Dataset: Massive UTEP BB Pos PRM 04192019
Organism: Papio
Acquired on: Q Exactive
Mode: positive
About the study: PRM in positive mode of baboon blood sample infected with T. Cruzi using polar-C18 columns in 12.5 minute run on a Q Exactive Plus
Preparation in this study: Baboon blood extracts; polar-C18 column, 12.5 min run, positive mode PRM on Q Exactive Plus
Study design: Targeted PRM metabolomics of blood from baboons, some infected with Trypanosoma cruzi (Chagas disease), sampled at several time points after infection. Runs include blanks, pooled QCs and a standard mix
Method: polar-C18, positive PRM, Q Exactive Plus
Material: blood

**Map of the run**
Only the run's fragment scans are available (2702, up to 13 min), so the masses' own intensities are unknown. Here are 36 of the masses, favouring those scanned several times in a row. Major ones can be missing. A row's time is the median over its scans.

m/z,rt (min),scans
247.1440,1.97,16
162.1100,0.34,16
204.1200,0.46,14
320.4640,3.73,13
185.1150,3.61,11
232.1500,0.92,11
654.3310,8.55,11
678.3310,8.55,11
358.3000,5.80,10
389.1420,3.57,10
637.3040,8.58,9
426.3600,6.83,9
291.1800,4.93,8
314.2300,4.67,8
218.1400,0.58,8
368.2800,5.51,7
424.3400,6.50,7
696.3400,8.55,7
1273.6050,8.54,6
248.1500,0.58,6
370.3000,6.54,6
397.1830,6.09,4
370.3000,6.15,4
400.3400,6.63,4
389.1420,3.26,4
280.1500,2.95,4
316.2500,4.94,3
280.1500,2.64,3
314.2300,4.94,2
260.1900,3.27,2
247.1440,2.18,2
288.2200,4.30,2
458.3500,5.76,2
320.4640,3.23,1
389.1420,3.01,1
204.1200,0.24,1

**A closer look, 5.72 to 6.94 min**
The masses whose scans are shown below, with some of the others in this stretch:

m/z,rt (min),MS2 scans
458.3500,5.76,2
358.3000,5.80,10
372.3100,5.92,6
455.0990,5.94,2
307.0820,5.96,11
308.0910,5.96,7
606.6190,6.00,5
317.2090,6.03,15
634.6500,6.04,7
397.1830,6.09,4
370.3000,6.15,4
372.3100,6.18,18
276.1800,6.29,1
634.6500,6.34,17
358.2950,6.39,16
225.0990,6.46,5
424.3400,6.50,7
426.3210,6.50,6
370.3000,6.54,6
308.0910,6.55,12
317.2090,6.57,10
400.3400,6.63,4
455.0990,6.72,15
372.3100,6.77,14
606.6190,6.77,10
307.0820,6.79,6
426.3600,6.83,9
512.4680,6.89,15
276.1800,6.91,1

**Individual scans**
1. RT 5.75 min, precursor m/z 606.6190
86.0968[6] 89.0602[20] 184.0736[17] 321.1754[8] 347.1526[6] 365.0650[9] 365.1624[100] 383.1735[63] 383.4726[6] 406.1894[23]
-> Small ions: 89.0602 C4H9O2+, 86.0968 C5H12N+. Possible markers: 89.0602 (polyethylene glycol unit).

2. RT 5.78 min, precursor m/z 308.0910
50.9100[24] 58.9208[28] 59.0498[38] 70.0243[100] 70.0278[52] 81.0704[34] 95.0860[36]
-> Small ions: 95.0860 C7H11+, 81.0704 C6H9+, 70.0278 C3H4NO+, 59.0498 C3H7O+.

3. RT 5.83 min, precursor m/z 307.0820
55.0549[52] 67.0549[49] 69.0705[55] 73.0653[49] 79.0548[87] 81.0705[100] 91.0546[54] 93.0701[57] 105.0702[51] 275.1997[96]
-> Ion formula probably C15H15O7+. The call may need more than this one scan.
Peak assignments:
- m/z 105.0702 C8H9+
- m/z 93.0701 C7H9+
- m/z 91.0546 C7H7+
- m/z 81.0705 C6H9+
- m/z 79.0548 C6H7+
- m/z 73.0653 C4H9O+
- m/z 69.0705 C5H9+
- m/z 67.0549 C5H7+
- m/z 55.0549 C4H7+

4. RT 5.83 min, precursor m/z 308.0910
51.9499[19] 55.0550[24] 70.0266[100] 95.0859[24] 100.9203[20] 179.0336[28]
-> Small ions: 95.0859 C7H11+, 55.0550 C4H7+.

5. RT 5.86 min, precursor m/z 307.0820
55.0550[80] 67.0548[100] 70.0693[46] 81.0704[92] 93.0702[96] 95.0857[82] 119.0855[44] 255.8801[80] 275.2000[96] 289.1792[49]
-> Ion formula probably C15H15O7+. The call may need more than this one scan.
Peak assignments:
- m/z 119.0855 C9H11+ (loss of C6H4O7)
- m/z 95.0857 C7H11+
- m/z 93.0702 C7H9+
- m/z 81.0704 C6H9+
- m/z 67.0548 C5H7+
- m/z 55.0550 C4H7+

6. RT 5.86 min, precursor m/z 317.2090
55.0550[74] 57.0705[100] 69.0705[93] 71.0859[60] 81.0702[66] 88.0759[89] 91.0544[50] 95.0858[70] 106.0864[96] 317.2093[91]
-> Small ions: 106.0864 C4H12NO2+, 95.0858 C7H11+, 91.0544 C7H7+, 88.0759 C4H10NO+, 81.0702 C6H9+, 71.0859 C5H11+, 69.0705 C5H9+, 57.0705 C4H9+, 55.0550 C4H7+. Possible markers: 91.0544 (benzyl or tropylium).

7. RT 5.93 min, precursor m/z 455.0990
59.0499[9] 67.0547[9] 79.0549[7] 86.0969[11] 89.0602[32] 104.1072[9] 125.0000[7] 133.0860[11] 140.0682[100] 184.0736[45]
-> Small ions: 104.1072 C5H14NO+, 89.0602 C4H9O2+, 86.0969 C5H12N+, 79.0549 C6H7+, 67.0547 C5H7+, 59.0499 C3H7O+. Possible markers: 89.0602 (polyethylene glycol unit).

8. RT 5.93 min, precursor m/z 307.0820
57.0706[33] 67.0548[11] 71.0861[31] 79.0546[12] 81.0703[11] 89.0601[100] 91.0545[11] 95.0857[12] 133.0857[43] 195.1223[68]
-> Ion formula probably C15H15O7+. The call may need more than this one scan.
Peak assignments:
- m/z 95.0857 C7H11+
- m/z 91.0545 C7H7+
- m/z 89.0601 C4H9O2+
- m/z 81.0703 C6H9+
- m/z 79.0546 C6H7+
- m/z 67.0548 C5H7+
- m/z 57.0706 C4H9+

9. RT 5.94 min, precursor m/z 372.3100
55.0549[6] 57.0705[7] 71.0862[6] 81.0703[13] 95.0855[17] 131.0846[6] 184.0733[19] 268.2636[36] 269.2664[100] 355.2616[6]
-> Composition C21H42NO4+; not identified further. A better scan would help confirm this.

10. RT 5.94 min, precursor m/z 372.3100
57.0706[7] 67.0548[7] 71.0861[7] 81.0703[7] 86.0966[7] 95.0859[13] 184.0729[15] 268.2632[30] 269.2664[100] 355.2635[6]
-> Composition C21H42NO4+; not identified further. A better scan would help confirm this.

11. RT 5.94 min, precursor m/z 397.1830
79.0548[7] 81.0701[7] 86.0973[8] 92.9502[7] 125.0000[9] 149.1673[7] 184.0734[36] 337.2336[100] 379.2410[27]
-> Small ions: 86.0973 C5H12N+, 81.0701 C6H9+, 79.0548 C6H7+.

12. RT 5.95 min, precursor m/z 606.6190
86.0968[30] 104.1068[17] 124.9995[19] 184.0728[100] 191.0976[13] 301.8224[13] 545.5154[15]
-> Small ions: 104.1068 C5H14NO+, 86.0968 C5H12N+. Possible markers: 104.1068 (choline).

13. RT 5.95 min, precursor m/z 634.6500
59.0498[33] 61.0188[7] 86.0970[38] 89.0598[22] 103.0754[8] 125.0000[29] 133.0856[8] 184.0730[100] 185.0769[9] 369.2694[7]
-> Small ions: 89.0598 C4H9O2+, 86.0970 C5H12N+, 59.0498 C3H7O+. Possible markers: 89.0598 (polyethylene glycol unit).

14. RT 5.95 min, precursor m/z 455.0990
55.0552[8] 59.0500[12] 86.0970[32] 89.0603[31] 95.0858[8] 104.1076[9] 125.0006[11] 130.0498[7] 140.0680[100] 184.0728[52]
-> Small ions: 104.1076 C5H14NO+, 95.0858 C7H11+, 89.0603 C4H9O2+, 86.0970 C5H12N+, 59.0500 C3H7O+, 55.0552 C4H7+. Possible markers: 89.0603 (polyethylene glycol unit).

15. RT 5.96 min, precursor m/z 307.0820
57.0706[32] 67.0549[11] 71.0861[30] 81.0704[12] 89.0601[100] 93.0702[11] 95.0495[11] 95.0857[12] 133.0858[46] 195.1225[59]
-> Ion formula probably C15H15O7+. The call may need more than this one scan.
Peak assignments:
- m/z 95.0857 C7H11+
- m/z 95.0495 C6H7O+
- m/z 93.0702 C7H9+
- m/z 89.0601 C4H9O2+
- m/z 81.0704 C6H9+
- m/z 67.0549 C5H7+
- m/z 57.0706 C4H9+

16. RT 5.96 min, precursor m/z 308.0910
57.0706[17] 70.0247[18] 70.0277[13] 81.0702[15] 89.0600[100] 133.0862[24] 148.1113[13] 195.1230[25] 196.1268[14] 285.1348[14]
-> Tentatively Coumarin 343, O=C(O)c1cc2cc3c4c(c2oc1=O)CCCN4CCC3 (C16H15NO4, [M+Na]+). This ion alone may not settle the call.
Peak assignments:
- m/z 81.0702 C6H9+
- m/z 57.0706 C4H9+

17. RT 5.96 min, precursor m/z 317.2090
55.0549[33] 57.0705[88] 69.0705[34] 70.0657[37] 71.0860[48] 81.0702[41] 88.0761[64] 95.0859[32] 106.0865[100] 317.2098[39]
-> Small ions: 106.0865 C4H12NO2+, 95.0859 C7H11+, 88.0761 C4H10NO+, 81.0702 C6H9+, 71.0860 C5H11+, 70.0657 C4H8N+, 69.0705 C5H9+, 57.0705 C4H9+, 55.0549 C4H7+. Possible markers: 70.0657 (proline immonium). Candidate ion formulas, none certain: C15H29N2O5+ 0.45.

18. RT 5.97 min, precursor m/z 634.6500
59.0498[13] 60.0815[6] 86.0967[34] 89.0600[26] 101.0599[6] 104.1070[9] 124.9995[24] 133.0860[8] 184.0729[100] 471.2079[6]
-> Small ions: 104.1070 C5H14NO+, 89.0600 C4H9O2+, 86.0967 C5H12N+, 60.0815 C3H10N+, 59.0498 C3H7O+. Possible markers: 89.0600 (polyethylene glycol unit).

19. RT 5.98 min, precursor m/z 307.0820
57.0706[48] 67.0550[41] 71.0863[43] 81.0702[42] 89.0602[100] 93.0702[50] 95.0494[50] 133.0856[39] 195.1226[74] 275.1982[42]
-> Small ions: 93.0702 C7H9+, 89.0602 C4H9O2+, 81.0702 C6H9+, 71.0863 C5H11+, 67.0550 C5H7+, 57.0706 C4H9+. Possible markers: 89.0602 (polyethylene glycol unit).

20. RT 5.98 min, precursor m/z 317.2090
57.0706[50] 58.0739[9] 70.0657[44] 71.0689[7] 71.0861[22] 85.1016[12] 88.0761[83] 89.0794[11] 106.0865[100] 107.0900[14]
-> Small ions: 106.0865 C4H12NO2+, 88.0761 C4H10NO+, 85.1016 C6H13+, 71.0861 C5H11+, 70.0657 C4H8N+, 57.0706 C4H9+. Possible markers: 70.0657 (proline immonium).

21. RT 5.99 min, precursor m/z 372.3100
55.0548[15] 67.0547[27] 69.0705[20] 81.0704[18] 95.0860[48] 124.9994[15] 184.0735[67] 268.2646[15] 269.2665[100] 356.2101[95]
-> Small ions: 95.0860 C7H11+, 81.0704 C6H9+, 69.0705 C5H9+, 67.0547 C5H7+, 55.0548 C4H7+.

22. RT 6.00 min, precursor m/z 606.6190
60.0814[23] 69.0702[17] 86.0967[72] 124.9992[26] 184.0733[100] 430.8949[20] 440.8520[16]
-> Small ions: 86.0967 C5H12N+, 69.0702 C5H9+, 60.0814 C3H10N+.

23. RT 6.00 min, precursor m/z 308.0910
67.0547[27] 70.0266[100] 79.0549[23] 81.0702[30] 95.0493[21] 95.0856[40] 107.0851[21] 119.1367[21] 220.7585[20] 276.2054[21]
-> Tentatively Coumarin 343, O=C(O)c1cc2cc3c4c(c2oc1=O)CCCN4CCC3 (C16H15NO4, [M+Na]+). This ion alone may not settle the call.
Peak assignments:
- m/z 107.0851 C8H11+
- m/z 95.0856 C7H11+
- m/z 95.0493 C6H7O+
- m/z 81.0702 C6H9+
- m/z 79.0549 C6H7+
- m/z 70.0266 CH5NNaO+
- m/z 67.0547 C5H7+

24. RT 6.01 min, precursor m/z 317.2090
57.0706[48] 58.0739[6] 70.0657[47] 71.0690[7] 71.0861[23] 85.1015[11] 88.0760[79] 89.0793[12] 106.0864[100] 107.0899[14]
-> Candidate ion formulas, none certain: C15H29N2O5+ 0.54. Top candidate: [M+H]+ of C15H28N2O5. Under C15H29N2O5+: peaks explained: 106.0864 C4H12NO2+, 88.0760 C4H10NO+, 85.1015 C6H13+, 71.0861 C5H11+, 70.0657 C4H8N+, 57.0706 C4H9+.

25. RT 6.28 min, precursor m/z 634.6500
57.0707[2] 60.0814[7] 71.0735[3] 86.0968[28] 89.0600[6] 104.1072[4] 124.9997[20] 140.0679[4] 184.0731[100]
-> Small ions: 89.0600 C4H9O2+, 86.0968 C5H12N+, 60.0814 C3H10N+.

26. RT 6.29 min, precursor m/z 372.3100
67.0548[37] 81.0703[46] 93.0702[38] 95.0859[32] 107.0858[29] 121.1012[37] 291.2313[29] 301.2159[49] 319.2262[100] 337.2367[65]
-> Ion formula probably C21H42NO4+. A better scan would help confirm this.
Peak assignments:
- m/z 291.2313 C19H31O2+
- m/z 121.1012 C9H13+
- m/z 107.0858 C8H11+
- m/z 95.0859 C7H11+
- m/z 93.0702 C7H9+
- m/z 81.0703 C6H9+
- m/z 67.0548 C5H7+

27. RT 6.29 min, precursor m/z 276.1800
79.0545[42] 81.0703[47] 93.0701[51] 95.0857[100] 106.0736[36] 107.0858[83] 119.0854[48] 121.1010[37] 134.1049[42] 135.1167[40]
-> Ion formula probably C13H26NO5+. A better scan would help confirm this.
Peak assignments:
- m/z 135.1167 C10H15+
- m/z 121.1010 C9H13+
- m/z 119.0854 C9H11+
- m/z 107.0858 C8H11+
- m/z 95.0857 C7H11+ (loss of C6H15NO5)
- m/z 93.0701 C7H9+
- m/z 81.0703 C6H9+ (loss of C7H17NO5)
- m/z 79.0545 C6H7+

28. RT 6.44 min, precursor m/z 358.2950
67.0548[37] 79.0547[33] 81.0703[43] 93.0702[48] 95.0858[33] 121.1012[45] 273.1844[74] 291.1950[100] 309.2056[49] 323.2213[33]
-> Composition C20H40NO4+; not identified further. A better scan would help confirm this.
Peak assignments:
- m/z 121.1012 C9H13+
- m/z 95.0858 C7H11+
- m/z 93.0702 C7H9+
- m/z 81.0703 C6H9+
- m/z 79.0547 C6H7+
- m/z 67.0548 C5H7+

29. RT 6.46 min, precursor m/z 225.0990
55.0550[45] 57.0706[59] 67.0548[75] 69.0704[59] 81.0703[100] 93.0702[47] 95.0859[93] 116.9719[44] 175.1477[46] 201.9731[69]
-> Reads as inorganic or metal-containing ion. A better scan would help confirm this.

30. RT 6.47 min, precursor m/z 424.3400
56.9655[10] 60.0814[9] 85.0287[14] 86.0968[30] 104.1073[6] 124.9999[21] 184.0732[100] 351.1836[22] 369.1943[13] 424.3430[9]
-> Small ions: 104.1073 C5H14NO+, 86.0968 C5H12N+, 85.0287 C4H5O2+, 60.0814 C3H10N+.

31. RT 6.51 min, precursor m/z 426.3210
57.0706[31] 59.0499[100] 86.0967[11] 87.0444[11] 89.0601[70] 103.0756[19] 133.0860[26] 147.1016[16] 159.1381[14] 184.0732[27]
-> Ion formula probably C24H44NO5+. A better scan would help confirm this.
Peak assignments:
- m/z 159.1381 C9H19O2+
- m/z 147.1016 C7H15O3+
- m/z 103.0756 C5H11O2+
- m/z 87.0444 C4H7O2+
- m/z 86.0967 C5H12N+
- m/z 59.0499 C3H7O+
- m/z 57.0706 C4H9+

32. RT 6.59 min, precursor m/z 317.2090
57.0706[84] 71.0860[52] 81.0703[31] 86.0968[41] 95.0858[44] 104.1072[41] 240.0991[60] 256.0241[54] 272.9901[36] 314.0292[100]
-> Small ions: 104.1072 C5H14NO+, 95.0858 C7H11+, 86.0968 C5H12N+, 81.0703 C6H9+, 71.0860 C5H11+, 57.0706 C4H9+. Possible markers: 104.1072 (choline).

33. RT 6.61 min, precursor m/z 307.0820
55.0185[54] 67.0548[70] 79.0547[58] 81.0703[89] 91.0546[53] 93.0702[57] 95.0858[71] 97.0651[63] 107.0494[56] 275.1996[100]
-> Small ions: 95.0858 C7H11+, 93.0702 C7H9+, 91.0546 C7H7+, 81.0703 C6H9+, 79.0547 C6H7+, 67.0548 C5H7+, 55.0185 C3H3O+. Possible markers: 91.0546 (benzyl or tropylium).

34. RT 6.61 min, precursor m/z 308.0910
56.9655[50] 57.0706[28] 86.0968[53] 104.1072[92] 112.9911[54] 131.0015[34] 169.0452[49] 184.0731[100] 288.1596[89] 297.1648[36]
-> Small ions: 104.1072 C5H14NO+, 86.0968 C5H12N+, 57.0706 C4H9+. Possible markers: 104.1072 (choline).

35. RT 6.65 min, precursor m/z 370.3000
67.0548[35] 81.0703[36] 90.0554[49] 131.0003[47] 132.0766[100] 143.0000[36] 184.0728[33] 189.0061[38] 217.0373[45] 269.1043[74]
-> Small ions: 90.0554 C3H8NO2+, 81.0703 C6H9+, 67.0548 C5H7+.

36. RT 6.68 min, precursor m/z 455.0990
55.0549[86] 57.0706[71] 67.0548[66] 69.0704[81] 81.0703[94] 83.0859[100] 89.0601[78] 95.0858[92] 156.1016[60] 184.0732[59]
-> Small ions: 95.0858 C7H11+, 89.0601 C4H9O2+, 83.0859 C6H11+, 81.0703 C6H9+, 69.0704 C5H9+, 67.0548 C5H7+, 57.0706 C4H9+, 55.0549 C4H7+. Possible markers: 89.0601 (polyethylene glycol unit).

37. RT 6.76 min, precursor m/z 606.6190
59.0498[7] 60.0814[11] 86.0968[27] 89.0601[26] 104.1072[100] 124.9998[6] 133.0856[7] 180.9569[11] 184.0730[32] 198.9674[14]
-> Small ions: 104.1072 C5H14NO+, 89.0601 C4H9O2+, 86.0968 C5H12N+, 60.0814 C3H10N+, 59.0498 C3H7O+. Possible markers: 104.1072 (choline), 89.0601 (polyethylene glycol unit).

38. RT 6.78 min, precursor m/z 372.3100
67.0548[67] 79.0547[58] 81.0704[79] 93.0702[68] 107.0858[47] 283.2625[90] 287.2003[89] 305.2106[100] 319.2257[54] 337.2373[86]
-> Likely formula C21H38O4 ([M+NH4]+, ion C21H42NO4+).
Peak assignments:
- m/z 283.2625 C18H35O2+ (loss of C3H7NO2)
- m/z 107.0858 C8H11+
- m/z 93.0702 C7H9+
- m/z 81.0704 C6H9+
- m/z 79.0547 C6H7+
- m/z 67.0548 C5H7+

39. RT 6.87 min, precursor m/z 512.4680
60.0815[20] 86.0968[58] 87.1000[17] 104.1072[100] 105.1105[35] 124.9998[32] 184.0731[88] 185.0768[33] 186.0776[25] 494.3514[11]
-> Small ions: 104.1072 C5H14NO+, 86.0968 C5H12N+, 60.0815 C3H10N+. Possible markers: 104.1072 (choline).

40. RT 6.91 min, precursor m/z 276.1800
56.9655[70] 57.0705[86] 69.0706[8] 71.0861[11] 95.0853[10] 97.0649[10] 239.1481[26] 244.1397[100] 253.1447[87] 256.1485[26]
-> Ion formula probably C13H26NO5+. A better scan would help confirm this. Some main peaks are unassigned, so the spectrum may be mixed.

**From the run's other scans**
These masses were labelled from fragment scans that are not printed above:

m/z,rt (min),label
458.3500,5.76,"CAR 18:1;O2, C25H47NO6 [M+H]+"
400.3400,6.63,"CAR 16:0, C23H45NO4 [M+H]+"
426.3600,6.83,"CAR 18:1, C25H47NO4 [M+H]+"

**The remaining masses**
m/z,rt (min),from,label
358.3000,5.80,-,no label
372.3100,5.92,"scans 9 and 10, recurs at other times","probably C21H42NO4+ (perhaps background, or a peak's tail)"
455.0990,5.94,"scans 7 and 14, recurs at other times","no label (perhaps background, or a peak's tail)"
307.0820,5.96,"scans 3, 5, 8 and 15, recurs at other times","tentatively C15H15O7+ (perhaps background, or a peak's tail)"
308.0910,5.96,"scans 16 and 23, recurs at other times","tentatively Coumarin 343, C16H15NO4 [M+Na]+, usually a lab contaminant (perhaps background, or a peak's tail)"
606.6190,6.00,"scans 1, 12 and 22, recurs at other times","no label (perhaps background, or a peak's tail)"
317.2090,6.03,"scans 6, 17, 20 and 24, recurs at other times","no label (perhaps background, or a peak's tail)"
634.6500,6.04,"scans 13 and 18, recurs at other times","no label (perhaps background, or a peak's tail)"
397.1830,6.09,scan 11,no label
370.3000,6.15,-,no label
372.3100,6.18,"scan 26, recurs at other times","tentatively C21H42NO4+ (perhaps background, or a peak's tail)"
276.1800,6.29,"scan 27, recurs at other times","tentatively C13H26NO5+ (perhaps background, or a peak's tail)"
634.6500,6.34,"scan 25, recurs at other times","no label (perhaps background, or a peak's tail)"
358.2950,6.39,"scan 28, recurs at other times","probably C20H40NO4+ (perhaps background, or a peak's tail)"
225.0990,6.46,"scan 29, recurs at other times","probably an inorganic or metal-containing ion (perhaps background, or a peak's tail)"
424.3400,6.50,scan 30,no label
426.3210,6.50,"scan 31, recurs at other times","tentatively C24H44NO5+ (perhaps background, or a peak's tail)"
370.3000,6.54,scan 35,no label
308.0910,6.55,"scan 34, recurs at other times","no label (perhaps background, or a peak's tail)"
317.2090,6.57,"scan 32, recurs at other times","no label (perhaps background, or a peak's tail)"
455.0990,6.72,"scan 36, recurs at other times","no label (perhaps background, or a peak's tail)"
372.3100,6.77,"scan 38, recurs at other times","probably C21H38O4 [M+NH4]+ (perhaps background, or a peak's tail)"
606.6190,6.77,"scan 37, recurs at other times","no label (perhaps background, or a peak's tail)"
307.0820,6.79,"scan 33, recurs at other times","no label (perhaps background, or a peak's tail)"
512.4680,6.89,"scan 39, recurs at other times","no label (perhaps background, or a peak's tail)"
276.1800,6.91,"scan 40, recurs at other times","tentatively C13H26NO5+ (the spectrum may be mixed) (perhaps background, or a peak's tail)"